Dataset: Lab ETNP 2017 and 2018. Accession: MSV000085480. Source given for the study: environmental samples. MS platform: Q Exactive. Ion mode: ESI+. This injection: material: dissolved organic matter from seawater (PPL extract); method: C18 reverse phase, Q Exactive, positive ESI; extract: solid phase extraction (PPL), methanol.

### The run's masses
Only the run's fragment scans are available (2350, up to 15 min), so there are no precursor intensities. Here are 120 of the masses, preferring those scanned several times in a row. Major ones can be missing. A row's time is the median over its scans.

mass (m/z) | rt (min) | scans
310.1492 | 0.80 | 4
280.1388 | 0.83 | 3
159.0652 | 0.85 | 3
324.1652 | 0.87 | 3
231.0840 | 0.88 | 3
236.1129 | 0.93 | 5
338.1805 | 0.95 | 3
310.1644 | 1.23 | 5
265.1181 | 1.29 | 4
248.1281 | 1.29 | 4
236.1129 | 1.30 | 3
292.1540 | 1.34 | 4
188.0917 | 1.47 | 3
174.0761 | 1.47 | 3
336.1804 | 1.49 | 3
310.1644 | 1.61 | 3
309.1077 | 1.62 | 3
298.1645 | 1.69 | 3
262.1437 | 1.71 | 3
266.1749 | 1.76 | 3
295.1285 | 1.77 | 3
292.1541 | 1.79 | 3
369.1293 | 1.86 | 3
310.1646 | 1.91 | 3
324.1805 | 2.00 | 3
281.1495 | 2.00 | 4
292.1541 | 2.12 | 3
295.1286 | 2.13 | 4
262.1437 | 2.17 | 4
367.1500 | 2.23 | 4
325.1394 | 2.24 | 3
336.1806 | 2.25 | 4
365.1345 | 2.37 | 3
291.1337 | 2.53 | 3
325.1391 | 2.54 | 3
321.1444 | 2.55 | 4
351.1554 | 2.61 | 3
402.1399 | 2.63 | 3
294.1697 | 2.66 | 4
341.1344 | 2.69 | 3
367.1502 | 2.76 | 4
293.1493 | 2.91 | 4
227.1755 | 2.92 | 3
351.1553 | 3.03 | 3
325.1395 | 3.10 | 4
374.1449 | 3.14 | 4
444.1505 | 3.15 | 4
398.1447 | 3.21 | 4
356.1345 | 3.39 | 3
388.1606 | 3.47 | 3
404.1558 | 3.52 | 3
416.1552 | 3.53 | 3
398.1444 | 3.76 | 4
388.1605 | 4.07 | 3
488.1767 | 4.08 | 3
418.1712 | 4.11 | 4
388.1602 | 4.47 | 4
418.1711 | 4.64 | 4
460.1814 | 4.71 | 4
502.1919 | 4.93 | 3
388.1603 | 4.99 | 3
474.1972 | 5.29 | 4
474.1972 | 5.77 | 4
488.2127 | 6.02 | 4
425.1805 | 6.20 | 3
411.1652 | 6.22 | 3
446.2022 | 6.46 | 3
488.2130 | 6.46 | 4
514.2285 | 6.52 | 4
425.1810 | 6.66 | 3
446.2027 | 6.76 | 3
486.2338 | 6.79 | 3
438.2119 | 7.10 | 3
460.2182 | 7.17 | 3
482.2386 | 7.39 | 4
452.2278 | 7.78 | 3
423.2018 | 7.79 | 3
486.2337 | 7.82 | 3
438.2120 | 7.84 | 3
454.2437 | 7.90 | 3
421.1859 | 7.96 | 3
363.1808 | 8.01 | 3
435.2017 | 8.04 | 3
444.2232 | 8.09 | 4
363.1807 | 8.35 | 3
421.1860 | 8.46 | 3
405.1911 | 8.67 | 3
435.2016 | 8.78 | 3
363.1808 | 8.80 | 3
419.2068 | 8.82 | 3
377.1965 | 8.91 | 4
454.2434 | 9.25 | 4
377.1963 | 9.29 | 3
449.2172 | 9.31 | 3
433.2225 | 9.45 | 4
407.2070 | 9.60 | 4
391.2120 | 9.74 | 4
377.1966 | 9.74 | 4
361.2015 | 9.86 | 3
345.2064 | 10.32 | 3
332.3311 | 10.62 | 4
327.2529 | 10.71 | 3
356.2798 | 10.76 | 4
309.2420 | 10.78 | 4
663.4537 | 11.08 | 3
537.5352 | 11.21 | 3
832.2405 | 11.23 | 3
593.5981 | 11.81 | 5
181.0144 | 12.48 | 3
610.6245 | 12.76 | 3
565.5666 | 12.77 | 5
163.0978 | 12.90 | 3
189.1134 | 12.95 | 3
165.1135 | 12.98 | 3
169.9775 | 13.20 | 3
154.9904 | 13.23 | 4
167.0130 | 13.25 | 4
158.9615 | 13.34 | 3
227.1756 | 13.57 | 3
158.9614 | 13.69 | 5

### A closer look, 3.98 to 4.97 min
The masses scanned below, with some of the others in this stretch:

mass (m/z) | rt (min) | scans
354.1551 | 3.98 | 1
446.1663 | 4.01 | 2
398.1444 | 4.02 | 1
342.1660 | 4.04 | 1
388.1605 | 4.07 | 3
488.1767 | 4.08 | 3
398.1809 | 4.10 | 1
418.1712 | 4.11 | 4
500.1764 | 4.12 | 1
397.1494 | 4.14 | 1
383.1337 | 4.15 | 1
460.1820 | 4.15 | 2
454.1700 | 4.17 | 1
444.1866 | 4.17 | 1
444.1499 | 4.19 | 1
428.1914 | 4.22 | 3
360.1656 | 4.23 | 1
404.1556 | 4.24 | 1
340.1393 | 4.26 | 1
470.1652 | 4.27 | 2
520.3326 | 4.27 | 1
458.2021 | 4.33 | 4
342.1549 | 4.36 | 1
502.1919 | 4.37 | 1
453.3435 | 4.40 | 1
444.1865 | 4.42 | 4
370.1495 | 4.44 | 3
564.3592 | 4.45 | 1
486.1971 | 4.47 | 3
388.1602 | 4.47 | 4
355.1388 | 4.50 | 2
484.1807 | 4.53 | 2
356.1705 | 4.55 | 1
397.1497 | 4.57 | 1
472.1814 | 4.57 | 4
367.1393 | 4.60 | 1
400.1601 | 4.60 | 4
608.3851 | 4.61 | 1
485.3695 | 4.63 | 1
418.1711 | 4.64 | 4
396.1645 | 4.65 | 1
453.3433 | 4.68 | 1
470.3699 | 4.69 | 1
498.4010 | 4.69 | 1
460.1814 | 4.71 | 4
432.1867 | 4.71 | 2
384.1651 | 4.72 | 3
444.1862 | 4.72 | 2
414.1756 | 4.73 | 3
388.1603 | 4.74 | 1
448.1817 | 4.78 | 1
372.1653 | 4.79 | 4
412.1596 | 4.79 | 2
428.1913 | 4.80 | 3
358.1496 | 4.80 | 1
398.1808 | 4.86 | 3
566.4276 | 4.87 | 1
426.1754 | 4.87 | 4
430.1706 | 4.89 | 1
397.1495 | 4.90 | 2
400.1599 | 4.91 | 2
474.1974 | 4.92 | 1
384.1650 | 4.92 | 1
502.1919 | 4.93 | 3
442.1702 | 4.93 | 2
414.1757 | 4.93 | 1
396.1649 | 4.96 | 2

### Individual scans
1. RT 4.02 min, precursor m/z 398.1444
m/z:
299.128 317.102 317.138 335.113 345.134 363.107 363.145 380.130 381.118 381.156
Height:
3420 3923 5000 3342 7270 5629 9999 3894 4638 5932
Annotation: Ion formula C18H24NO9+; adduct and structure open. Estimated probability 0.95.
Annotated peaks:
  317.102 C17H17O6+
  335.113 C17H19O7+
  363.107 C18H19O8+
  381.118 C18H21O9+

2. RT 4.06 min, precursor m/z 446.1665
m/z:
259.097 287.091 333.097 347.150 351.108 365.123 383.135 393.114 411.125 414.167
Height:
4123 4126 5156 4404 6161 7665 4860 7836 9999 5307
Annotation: Ion formula probably C19H28NO11+. Estimated probability 0.69.
Annotated peaks:
  287.091 C16H15O5+
  333.097 C17H17O7+
  351.108 C17H19O8+
  365.123 C18H21O8+
  383.135 C18H23O9+

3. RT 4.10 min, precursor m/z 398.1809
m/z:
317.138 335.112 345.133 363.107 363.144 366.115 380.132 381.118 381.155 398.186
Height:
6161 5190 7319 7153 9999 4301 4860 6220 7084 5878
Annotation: Mass differences fit NH3 to 381.155, H2O + NH3 to 363.144.

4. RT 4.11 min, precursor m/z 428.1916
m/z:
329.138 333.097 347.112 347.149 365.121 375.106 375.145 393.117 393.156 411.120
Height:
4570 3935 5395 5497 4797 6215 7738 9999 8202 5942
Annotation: C20H30NO9+; most likely C20H26O9 as [M+NH4]+. No structure assigned. Estimated probability 0.98.
Annotated peaks:
  329.138 C19H21O5+
  333.097 C17H17O7+
  347.112 C18H19O7+
  347.149 C19H23O6+
  375.145 C20H23O7+
  393.156 C20H25O8+

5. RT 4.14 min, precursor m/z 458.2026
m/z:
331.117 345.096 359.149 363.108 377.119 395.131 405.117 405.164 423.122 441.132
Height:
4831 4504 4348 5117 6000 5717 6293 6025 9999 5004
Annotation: Ion formula probably C21H32NO10+.

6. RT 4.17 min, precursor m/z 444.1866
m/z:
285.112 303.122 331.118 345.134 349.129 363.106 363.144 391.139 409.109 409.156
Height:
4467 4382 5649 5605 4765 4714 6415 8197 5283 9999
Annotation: Ion formula C20H30NO10+; adduct and structure open. Estimated probability 0.97.
Annotated peaks:
  285.112 C17H17O4+
  303.122 C17H19O5+
  331.118 C18H19O6+
  345.134 C19H21O6+
  349.129 C18H21O7+
  363.106 C18H19O8+
  363.144 C19H23O7+
  391.139 C20H23O8+

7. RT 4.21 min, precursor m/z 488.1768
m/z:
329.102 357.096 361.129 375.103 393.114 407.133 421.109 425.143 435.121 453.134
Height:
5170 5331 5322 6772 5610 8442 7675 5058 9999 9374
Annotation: C21H30NO12+; most likely C21H26O12 as [M+NH4]+. No structure assigned. Estimated probability 0.90.
Annotated peaks:
  329.102 C18H17O6+
  357.096 C19H17O7+
  361.129 C19H21O7+
  407.133 C20H23O9+
  425.143 C20H25O10+

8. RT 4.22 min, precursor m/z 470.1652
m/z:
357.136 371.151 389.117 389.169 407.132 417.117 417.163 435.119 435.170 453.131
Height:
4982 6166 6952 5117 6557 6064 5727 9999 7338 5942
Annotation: Ion formula probably C21H28NO11+. Estimated probability 0.81.
Annotated peaks:
  407.132 C20H23O9+
  417.117 C21H21O9+
  417.163 C18H27NO10+•

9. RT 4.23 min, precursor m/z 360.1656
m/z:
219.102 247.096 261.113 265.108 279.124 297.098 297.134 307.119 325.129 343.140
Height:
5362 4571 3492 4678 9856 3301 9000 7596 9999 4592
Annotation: C16H26NO8+; most likely C16H22O8 as [M+NH4]+. No structure assigned. Estimated probability 0.98.
Annotated peaks:
  219.102 C13H15O3+
  247.096 C14H15O4+
  261.113 C15H17O4+
  265.108 C14H17O5+
  279.124 C15H19O5+
  297.098 C14H17O7+
  297.134 C15H21O6+
  307.119 C16H19O6+
  325.129 C16H21O7+
  343.140 C16H23O8+

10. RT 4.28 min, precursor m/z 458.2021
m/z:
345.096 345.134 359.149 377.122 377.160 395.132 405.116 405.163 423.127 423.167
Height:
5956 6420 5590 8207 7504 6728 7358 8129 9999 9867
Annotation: Ion formula C21H32NO10+; adduct and structure open. Estimated probability 0.99.
Annotated peaks:
  345.096 C18H17O7+
  345.134 C19H21O6+
  359.149 C20H23O6+
  377.122 C19H21O8+
  377.160 C20H25O7+
  395.132 C19H23O9+
  405.163 C17H27NO10+•
  423.167 C21H27O9+

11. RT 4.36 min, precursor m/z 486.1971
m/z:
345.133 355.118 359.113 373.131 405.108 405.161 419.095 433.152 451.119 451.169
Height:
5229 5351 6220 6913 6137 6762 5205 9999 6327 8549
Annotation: Ion formula C22H32NO11+; adduct and structure open.

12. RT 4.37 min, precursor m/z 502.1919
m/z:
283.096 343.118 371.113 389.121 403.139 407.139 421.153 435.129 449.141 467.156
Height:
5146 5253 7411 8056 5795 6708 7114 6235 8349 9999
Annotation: C22H32NO12+; most likely C22H28O12 as [M+NH4]+. No structure assigned. Estimated probability 0.96.
Annotated peaks:
  343.118 C19H19O6+
  371.113 C20H19O7+
  389.121 C20H21O8+
  403.139 C21H23O8+
  435.129 C21H23O10+
  467.156 C22H27O11+
Ranked candidates for C22H28O12 [M+NH4]+:
  COC(=O)C12OCC34C(CC(C(C)=O)C(C)(CC(=O)O)C3C(O)C1O)OC(=O)C(OC(C)=O)C24 (0.24)
  something else (0.76)

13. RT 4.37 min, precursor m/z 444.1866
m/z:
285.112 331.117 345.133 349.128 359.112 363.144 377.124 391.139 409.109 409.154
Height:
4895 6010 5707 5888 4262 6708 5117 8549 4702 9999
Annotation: C20H30NO10+; most likely C20H26O10 as [M+NH4]+. No structure assigned. Estimated probability 0.96.
Annotated peaks:
  285.112 C17H17O4+
  331.117 C18H19O6+
  345.133 C19H21O6+
  349.128 C18H21O7+
  359.112 C19H19O7+
  363.144 C19H23O7+
  377.124 C19H21O8+
  391.139 C20H23O8+

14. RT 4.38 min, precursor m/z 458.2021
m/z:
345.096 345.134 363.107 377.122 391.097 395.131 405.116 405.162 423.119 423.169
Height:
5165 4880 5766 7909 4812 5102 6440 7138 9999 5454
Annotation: Ion formula probably C21H32NO10+. Estimated probability 0.75.
Annotated peaks:
  345.096 C18H17O7+
  345.134 C19H21O6+
  363.107 C18H19O8+
  377.122 C19H21O8+
  405.162 C17H27NO10+•

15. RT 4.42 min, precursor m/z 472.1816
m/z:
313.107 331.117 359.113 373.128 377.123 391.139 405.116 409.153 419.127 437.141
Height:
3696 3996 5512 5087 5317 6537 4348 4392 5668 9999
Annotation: Ion formula C21H30NO11+; adduct and structure open. Estimated probability 1.00.
Annotated peaks:
  313.107 C18H17O5+
  331.117 C18H19O6+
  359.113 C19H19O7+
  373.128 C20H21O7+
  377.123 C19H21O8+
  391.139 C20H23O8+
  405.116 C20H21O9+

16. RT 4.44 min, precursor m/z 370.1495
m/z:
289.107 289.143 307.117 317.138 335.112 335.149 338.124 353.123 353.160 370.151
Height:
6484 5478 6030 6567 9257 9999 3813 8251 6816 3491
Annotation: Ion formula C17H24NO8+; adduct and structure open. Estimated probability 0.99.
Annotated peaks:
  289.107 C16H17O5+
  307.117 C16H19O6+
  335.112 C17H19O7+
  338.124 C16H20NO7+
  353.123 C17H21O8+
  370.151 precursor

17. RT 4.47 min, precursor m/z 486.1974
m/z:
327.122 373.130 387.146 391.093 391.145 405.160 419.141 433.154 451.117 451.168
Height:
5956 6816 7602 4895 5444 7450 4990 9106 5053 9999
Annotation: Ion formula probably C22H32NO11+.

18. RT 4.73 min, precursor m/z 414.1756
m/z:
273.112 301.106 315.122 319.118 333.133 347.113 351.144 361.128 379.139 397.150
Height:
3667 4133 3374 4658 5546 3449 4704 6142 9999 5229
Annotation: C19H28NO9+; most likely C19H24O9 as [M+NH4]+. No structure assigned. Estimated probability 0.97.
Annotated peaks:
  273.112 C16H17O4+
  301.106 C17H17O5+
  315.122 C18H19O5+
  319.118 C17H19O6+
  333.133 C18H21O6+
  347.113 C18H19O7+
  351.144 C18H23O7+
  361.128 C19H21O7+
  379.139 C19H23O8+
  397.150 C19H25O9+

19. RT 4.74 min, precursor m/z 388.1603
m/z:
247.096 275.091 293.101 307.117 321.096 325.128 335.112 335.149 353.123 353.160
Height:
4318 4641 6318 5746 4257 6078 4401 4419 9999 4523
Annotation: C17H26NO9+; most likely C17H22O9 as [M+NH4]+. No structure assigned. Estimated probability 0.99. Likely class: Prenol lipids.
Annotated peaks:
  247.096 C14H15O4+
  275.091 C15H15O5+
  293.101 C15H17O6+
  307.117 C16H19O6+
  321.096 C16H17O7+
  325.128 C16H21O7+
  335.112 C17H19O7+
  353.123 C17H21O8+

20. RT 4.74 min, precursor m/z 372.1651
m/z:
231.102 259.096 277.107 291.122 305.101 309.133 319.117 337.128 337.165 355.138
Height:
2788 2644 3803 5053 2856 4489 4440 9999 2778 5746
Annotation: C17H26NO8+; most likely C17H22O8 as [M+NH4]+. No structure assigned. Estimated probability 0.97.
Annotated peaks:
  231.102 C14H15O3+
  259.096 C15H15O4+
  277.107 C15H17O5+
  291.122 C16H19O5+
  305.101 C16H17O6+
  309.133 C16H21O6+
  319.117 C17H19O6+
  337.128 C17H21O7+
  355.138 C17H23O8+

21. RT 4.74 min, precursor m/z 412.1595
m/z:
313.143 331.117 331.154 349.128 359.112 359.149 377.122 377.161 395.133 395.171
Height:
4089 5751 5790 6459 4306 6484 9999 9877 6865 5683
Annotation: Ion formula C19H26NO9+; adduct and structure open. Estimated probability 0.94.
Annotated peaks:
  331.117 C18H19O6+
  349.128 C18H21O7+
  359.112 C19H19O7+
  377.122 C19H21O8+
  395.133 C19H23O9+

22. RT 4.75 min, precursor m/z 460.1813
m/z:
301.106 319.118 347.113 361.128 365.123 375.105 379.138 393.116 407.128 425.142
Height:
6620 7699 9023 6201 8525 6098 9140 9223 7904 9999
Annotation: C20H30NO11+; most likely C20H26O11 as [M+NH4]+. No structure assigned. Estimated probability 0.94.
Annotated peaks:
  301.106 C17H17O5+
  319.118 C17H19O6+
  347.113 C18H19O7+
  361.128 C19H21O7+
  365.123 C18H21O8+
  379.138 C19H23O8+
  393.116 C19H21O9+
  425.142 C20H25O10+

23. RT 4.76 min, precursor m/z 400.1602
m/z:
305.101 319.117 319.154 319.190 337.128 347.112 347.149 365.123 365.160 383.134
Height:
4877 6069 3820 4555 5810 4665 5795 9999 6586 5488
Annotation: C18H26NO9+; most likely C18H22O9 as [M+NH4]+. No structure assigned. Estimated probability 0.99.
Annotated peaks:
  305.101 C16H17O6+
  319.117 C17H19O6+
  337.128 C17H21O7+
  347.112 C18H19O7+
  365.123 C18H21O8+
  383.134 C18H23O9+

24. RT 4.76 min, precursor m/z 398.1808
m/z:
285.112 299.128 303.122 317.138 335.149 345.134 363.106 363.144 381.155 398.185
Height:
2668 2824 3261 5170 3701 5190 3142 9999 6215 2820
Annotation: C19H28NO8+; most likely C19H24O8 as [M+NH4]+. No structure assigned. Estimated probability 0.96.
Annotated peaks:
  285.112 C17H17O4+
  299.128 C18H19O4+
  303.122 C17H19O5+
  317.138 C18H21O5+
  335.149 C18H23O6+
  345.134 C19H21O6+
  363.144 C19H23O7+
  381.155 C19H25O8+
  398.185 precursor

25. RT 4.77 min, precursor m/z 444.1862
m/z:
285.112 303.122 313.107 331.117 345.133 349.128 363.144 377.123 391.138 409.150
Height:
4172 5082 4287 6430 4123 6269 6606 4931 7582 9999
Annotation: C20H30NO10+; most likely C20H26O10 as [M+NH4]+. No structure assigned. Estimated probability 0.98.
Annotated peaks:
  285.112 C17H17O4+
  303.122 C17H19O5+
  313.107 C18H17O5+
  331.117 C18H19O6+
  345.133 C19H21O6+
  349.128 C18H21O7+
  363.144 C19H23O7+
  377.123 C19H21O8+
  391.138 C20H23O8+
  409.150 C20H25O9+

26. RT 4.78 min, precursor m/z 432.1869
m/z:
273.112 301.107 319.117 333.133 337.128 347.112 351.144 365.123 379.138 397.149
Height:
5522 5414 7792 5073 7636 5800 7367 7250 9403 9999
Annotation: C19H30NO10+; most likely C19H26O10 as [M+NH4]+. No structure assigned. Estimated probability 0.93.
Annotated peaks:
  273.112 C16H17O4+
  301.107 C17H17O5+
  319.117 C17H19O6+
  333.133 C18H21O6+
  337.128 C17H21O7+
  347.112 C18H19O7+
  351.144 C18H23O7+
  365.123 C18H21O8+
  379.138 C19H23O8+
  397.149 C19H25O9+

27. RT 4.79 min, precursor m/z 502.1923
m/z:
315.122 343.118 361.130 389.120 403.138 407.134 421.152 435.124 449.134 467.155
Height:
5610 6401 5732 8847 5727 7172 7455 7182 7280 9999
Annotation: Ion formula C22H32NO12+; adduct and structure open. Estimated probability 0.99.
Annotated peaks:
  343.118 C19H19O6+
  361.130 C19H21O7+
  403.138 C21H23O8+
  407.134 C20H23O9+
  467.155 C22H27O11+

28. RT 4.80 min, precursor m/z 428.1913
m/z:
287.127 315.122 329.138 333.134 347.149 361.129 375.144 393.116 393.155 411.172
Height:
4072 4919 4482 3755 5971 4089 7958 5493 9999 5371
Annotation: C20H30NO9+; most likely C20H26O9 as [M+NH4]+. No structure assigned. Estimated probability 0.99.
Annotated peaks:
  287.127 C17H19O4+
  315.122 C18H19O5+
  329.138 C19H21O5+
  333.134 C18H21O6+
  347.149 C19H23O6+
  361.129 C19H21O7+
  375.144 C20H23O7+
  393.155 C20H25O8+

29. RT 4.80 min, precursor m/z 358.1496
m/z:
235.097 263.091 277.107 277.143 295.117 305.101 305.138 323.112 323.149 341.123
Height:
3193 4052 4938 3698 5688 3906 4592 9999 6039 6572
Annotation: C16H24NO8+; most likely C16H20O8 as [M+NH4]+. No structure assigned. Estimated probability 1.00.
Annotated peaks:
  235.097 C13H15O4+
  263.091 C14H15O5+
  277.107 C15H17O5+
  295.117 C15H19O6+
  305.101 C16H17O6+
  323.112 C16H19O7+
  341.123 C16H21O8+

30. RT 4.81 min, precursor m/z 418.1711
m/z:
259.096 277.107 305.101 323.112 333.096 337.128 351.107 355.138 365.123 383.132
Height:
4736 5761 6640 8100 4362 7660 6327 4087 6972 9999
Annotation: C18H28NO10+; most likely C18H24O10 as [M+NH4]+. No structure assigned. Estimated probability 0.94.
Annotated peaks:
  259.096 C15H15O4+
  277.107 C15H17O5+
  305.101 C16H17O6+
  323.112 C16H19O7+
  333.096 C17H17O7+
  337.128 C17H21O7+
  351.107 C17H19O8+
  355.138 C17H23O8+
  365.123 C18H21O8+
  383.132 C18H23O9+

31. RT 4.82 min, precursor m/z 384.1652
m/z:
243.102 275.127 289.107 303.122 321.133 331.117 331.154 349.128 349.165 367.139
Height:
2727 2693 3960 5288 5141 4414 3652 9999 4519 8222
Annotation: Ion formula C18H26NO8+; adduct and structure open. Estimated probability 1.00.
Annotated peaks:
  243.102 C15H15O3+
  275.127 C16H19O4+
  289.107 C16H17O5+
  303.122 C17H19O5+
  321.133 C17H21O6+
  331.117 C18H19O6+
  349.128 C18H21O7+
  367.139 C18H23O8+

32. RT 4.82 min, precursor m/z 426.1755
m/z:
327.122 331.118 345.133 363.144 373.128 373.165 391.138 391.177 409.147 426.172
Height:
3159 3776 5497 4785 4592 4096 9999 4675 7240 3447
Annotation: Ion formula C20H28NO9+; adduct and structure open. Estimated probability 1.00.
Annotated peaks:
  327.122 C19H19O5+
  331.118 C18H19O6+
  345.133 C19H21O6+
  363.144 C19H23O7+
  373.128 C20H21O7+
  391.138 C20H23O8+
  409.147 C20H25O9+
  426.172 precursor

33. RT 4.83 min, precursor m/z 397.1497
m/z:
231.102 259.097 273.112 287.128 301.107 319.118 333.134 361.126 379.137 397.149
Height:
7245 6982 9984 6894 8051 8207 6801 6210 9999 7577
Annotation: C19H25O9+; most likely C19H24O9 as [M+H]+. No structure assigned. Estimated probability 0.93.
Annotated peaks:
  231.102 C14H15O3+
  259.097 C15H15O4+
  273.112 C16H17O4+
  287.128 C17H19O4+
  301.107 C17H17O5+
  319.118 C17H19O6+
  333.134 C18H21O6+
  379.137 C19H23O8+
  397.149 precursor

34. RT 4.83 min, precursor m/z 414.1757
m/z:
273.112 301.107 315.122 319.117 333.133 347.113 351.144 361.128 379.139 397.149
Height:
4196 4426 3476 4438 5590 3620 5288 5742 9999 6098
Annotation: C19H28NO9+; most likely C19H24O9 as [M+NH4]+. No structure assigned. Estimated probability 0.97.
Annotated peaks:
  273.112 C16H17O4+
  301.107 C17H17O5+
  315.122 C18H19O5+
  319.117 C17H19O6+
  333.133 C18H21O6+
  347.113 C18H19O7+
  351.144 C18H23O7+
  361.128 C19H21O7+
  379.139 C19H23O8+
  397.149 C19H25O9+

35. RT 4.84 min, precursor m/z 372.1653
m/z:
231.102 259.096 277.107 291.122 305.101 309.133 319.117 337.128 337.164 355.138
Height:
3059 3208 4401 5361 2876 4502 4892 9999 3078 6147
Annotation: C17H26NO8+; most likely C17H22O8 as [M+NH4]+. No structure assigned. Estimated probability 0.95.
Annotated peaks:
  231.102 C14H15O3+
  259.096 C15H15O4+
  277.107 C15H17O5+
  291.122 C16H19O5+
  305.101 C16H17O6+
  309.133 C16H21O6+
  319.117 C17H19O6+
  337.128 C17H21O7+
  355.138 C17H23O8+

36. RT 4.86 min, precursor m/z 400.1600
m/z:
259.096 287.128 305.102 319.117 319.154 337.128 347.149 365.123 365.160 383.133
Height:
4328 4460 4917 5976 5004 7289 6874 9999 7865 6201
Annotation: C18H26NO9+; most likely C18H22O9 as [M+NH4]+. No structure assigned. Estimated probability 0.99.
Annotated peaks:
  259.096 C15H15O4+
  287.128 C17H19O4+
  305.102 C16H17O6+
  319.117 C17H19O6+
  337.128 C17H21O7+
  365.123 C18H21O8+
  383.133 C18H23O9+

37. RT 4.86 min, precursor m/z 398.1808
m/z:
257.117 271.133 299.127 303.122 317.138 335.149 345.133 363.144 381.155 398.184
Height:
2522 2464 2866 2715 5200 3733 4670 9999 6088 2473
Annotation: C19H28NO8+; most likely C19H24O8 as [M+NH4]+. No structure assigned. Estimated probability 0.99.
Annotated peaks:
  257.117 C16H17O3+
  271.133 C17H19O3+
  299.127 C18H19O4+
  303.122 C17H19O5+
  317.138 C18H21O5+
  335.149 C18H23O6+
  345.133 C19H21O6+
  363.144 C19H23O7+
  381.155 C19H25O8+
  398.184 precursor

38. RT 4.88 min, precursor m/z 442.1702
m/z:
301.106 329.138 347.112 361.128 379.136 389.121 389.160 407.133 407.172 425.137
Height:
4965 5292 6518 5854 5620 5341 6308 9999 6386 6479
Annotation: C20H28NO10+; most likely C20H24O10 as [M+NH4]+. No structure assigned. Estimated probability 0.97.
Annotated peaks:
  301.106 C17H17O5+
  329.138 C19H21O5+
  347.112 C18H19O7+
  361.128 C19H21O7+
  389.121 C20H21O8+
  407.133 C20H23O9+

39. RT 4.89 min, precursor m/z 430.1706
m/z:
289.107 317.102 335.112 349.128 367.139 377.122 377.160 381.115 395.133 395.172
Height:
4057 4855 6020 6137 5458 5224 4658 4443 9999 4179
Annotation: C19H28NO10+; most likely C19H24O10 as [M+NH4]+. No structure assigned. Estimated probability 0.97.
Annotated peaks:
  289.107 C16H17O5+
  317.102 C17H17O6+
  335.112 C17H19O7+
  349.128 C18H21O7+
  367.139 C18H23O8+
  377.122 C19H21O8+
  395.133 C19H23O9+

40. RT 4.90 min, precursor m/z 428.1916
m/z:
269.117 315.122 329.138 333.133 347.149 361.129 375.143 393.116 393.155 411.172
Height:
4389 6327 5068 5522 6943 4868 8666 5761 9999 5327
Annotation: C20H30NO9+; most likely C20H26O9 as [M+NH4]+. No structure assigned. Estimated probability 0.99.
Annotated peaks:
  269.117 C17H17O3+
  315.122 C18H19O5+
  329.138 C19H21O5+
  333.133 C18H21O6+
  347.149 C19H23O6+
  361.129 C19H21O7+
  375.143 C20H23O7+
  393.155 C20H25O8+

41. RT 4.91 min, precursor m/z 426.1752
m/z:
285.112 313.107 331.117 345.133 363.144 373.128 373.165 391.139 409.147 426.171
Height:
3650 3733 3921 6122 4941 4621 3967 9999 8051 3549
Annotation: Ion formula C20H28NO9+; adduct and structure open. This ion alone may not settle the call. Estimated probability 0.92.
Annotated peaks:
  285.112 C17H17O4+
  313.107 C18H17O5+
  331.117 C18H19O6+
  345.133 C19H21O6+
  363.144 C19H23O7+
  373.128 C20H21O7+
  391.139 C20H23O8+
  409.147 C20H25O9+
  426.171 precursor

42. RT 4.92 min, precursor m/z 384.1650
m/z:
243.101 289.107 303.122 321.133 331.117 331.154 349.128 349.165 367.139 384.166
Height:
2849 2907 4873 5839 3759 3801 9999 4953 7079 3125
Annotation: Ion formula C18H26NO8+; adduct and structure open. Estimated probability 1.00.
Annotated peaks:
  243.101 C15H15O3+
  289.107 C16H17O5+
  303.122 C17H19O5+
  321.133 C17H21O6+
  331.117 C18H19O6+
  349.128 C18H21O7+
  367.139 C18H23O8+
  384.166 precursor

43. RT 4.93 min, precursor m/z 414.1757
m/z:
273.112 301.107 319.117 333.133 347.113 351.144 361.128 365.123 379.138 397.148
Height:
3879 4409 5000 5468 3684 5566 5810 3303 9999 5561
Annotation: C19H28NO9+; most likely C19H24O9 as [M+NH4]+. No structure assigned. Estimated probability 0.96.
Annotated peaks:
  273.112 C16H17O4+
  301.107 C17H17O5+
  319.117 C17H19O6+
  333.133 C18H21O6+
  347.113 C18H19O7+
  351.144 C18H23O7+
  361.128 C19H21O7+
  365.123 C18H21O8+
  379.138 C19H23O8+
  397.148 C19H25O9+

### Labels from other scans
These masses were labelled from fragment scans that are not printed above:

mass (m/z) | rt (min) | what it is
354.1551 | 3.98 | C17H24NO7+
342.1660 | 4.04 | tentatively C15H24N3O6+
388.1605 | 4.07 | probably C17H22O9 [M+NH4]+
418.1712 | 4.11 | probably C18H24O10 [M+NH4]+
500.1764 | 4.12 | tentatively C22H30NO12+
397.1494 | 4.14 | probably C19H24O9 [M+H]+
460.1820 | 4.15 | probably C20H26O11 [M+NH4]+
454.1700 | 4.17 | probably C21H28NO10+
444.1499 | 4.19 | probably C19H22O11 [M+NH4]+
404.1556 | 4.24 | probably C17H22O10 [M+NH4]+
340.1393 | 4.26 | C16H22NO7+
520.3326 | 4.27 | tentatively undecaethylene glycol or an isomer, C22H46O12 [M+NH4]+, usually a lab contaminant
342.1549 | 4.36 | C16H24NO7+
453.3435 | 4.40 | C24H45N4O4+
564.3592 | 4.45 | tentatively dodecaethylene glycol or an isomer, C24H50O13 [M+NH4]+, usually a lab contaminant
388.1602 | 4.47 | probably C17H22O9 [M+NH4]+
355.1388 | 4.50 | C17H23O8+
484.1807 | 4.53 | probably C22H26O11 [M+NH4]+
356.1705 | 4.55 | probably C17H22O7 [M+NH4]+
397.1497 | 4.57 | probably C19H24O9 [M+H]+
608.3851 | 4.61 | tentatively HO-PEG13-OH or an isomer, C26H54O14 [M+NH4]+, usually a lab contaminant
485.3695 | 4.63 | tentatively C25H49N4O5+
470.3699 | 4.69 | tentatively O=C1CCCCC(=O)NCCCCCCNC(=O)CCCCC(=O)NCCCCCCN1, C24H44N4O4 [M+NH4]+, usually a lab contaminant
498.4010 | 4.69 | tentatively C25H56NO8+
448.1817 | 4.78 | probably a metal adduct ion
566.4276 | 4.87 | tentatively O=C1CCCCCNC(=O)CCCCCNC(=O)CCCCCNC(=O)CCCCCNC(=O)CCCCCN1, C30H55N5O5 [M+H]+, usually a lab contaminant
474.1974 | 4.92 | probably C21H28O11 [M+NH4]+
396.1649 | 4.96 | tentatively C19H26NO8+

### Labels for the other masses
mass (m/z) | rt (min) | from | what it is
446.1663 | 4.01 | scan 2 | tentatively C19H28NO11+
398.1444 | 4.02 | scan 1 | C18H24NO9+
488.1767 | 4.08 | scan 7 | probably C21H26O12 [M+NH4]+
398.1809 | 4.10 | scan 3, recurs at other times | unassigned (perhaps background, or a peak's tail)
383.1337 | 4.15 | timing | probably [M+H-H2O]+ of the molecule that gives 418.1712 (C18H24O10)
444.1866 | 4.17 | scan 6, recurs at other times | C20H30NO10+ (perhaps background, or a peak's tail)
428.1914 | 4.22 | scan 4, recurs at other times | probably C20H26O9 [M+NH4]+ (perhaps background, or a peak's tail)
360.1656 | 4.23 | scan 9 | probably C16H22O8 [M+NH4]+
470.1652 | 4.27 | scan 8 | tentatively C21H28NO11+
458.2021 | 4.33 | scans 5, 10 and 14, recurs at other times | tentatively C21H32NO10+ (perhaps background, or a peak's tail)
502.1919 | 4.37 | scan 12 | probably C22H28O12 [M+NH4]+
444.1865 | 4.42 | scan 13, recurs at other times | probably C20H26O10 [M+NH4]+ (perhaps background, or a peak's tail)
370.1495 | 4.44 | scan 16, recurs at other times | C17H24NO8+ (perhaps background, or a peak's tail)
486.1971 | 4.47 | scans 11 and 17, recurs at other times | probably C22H32NO11+ (perhaps background, or a peak's tail)
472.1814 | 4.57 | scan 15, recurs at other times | C21H30NO11+ (perhaps background, or a peak's tail)
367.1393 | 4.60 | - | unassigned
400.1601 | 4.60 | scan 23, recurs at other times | probably C18H22O9 [M+NH4]+ (perhaps background, or a peak's tail)
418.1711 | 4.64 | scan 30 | probably C18H24O10 [M+NH4]+
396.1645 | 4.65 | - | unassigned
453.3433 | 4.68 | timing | probably [M+H]+ of the molecule that gives 470.3699 (tentatively O=C1CCCCC(=O)NCCCCCCNC(=O)CCCCC(=O)NCCCCCCN1), usually a lab contaminant
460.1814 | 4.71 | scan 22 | probably C20H26O11 [M+NH4]+
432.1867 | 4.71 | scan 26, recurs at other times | probably C19H26O10 [M+NH4]+ (perhaps background, or a peak's tail)
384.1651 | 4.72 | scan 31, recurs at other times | C18H26NO8+ (perhaps background, or a peak's tail)
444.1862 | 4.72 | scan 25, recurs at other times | probably C20H26O10 [M+NH4]+ (perhaps background, or a peak's tail)
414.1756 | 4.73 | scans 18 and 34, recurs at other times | probably C19H24O9 [M+NH4]+ (perhaps background, or a peak's tail)
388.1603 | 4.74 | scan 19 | probably C17H22O9 [M+NH4]+
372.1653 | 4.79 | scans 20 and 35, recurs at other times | probably C17H22O8 [M+NH4]+ (perhaps background, or a peak's tail)
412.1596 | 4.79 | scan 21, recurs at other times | C19H26NO9+ (perhaps background, or a peak's tail)
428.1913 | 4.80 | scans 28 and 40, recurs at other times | probably C20H26O9 [M+NH4]+ (perhaps background, or a peak's tail)
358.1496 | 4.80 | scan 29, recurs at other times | probably C16H20O8 [M+NH4]+ (perhaps background, or a peak's tail)
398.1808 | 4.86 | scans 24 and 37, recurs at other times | probably C19H24O8 [M+NH4]+ (perhaps background, or a peak's tail)
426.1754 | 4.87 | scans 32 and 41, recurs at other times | C20H28NO9+ (perhaps background, or a peak's tail)
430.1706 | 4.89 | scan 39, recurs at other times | probably C19H24O10 [M+NH4]+ (perhaps background, or a peak's tail)
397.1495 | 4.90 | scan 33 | probably C19H24O9 [M+H]+
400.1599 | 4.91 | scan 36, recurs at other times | probably C18H22O9 [M+NH4]+ (perhaps background, or a peak's tail)
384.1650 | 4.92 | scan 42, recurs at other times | C18H26NO8+ (perhaps background, or a peak's tail)
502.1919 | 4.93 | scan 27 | C22H32NO12+
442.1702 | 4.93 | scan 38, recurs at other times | probably C20H24O10 [M+NH4]+ (perhaps background, or a peak's tail)
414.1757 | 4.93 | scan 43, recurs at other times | probably C19H24O9 [M+NH4]+ (perhaps background, or a peak's tail)

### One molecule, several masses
- At 4.11 min, 2 masses probably come from one molecule, C18H24O10: 418.1712 [M+NH4]+ and 383.1337 [M+H-H2O]+.
- At 4.69 min, 2 masses probably come from one molecule, tentatively O=C1CCCCC(=O)NCCCCCCNC(=O)CCCCC(=O)NCCCCCCN1 (C24H44N4O4), usually a lab contaminant: 470.3699 [M+NH4]+ and 453.3433 [M+H]+.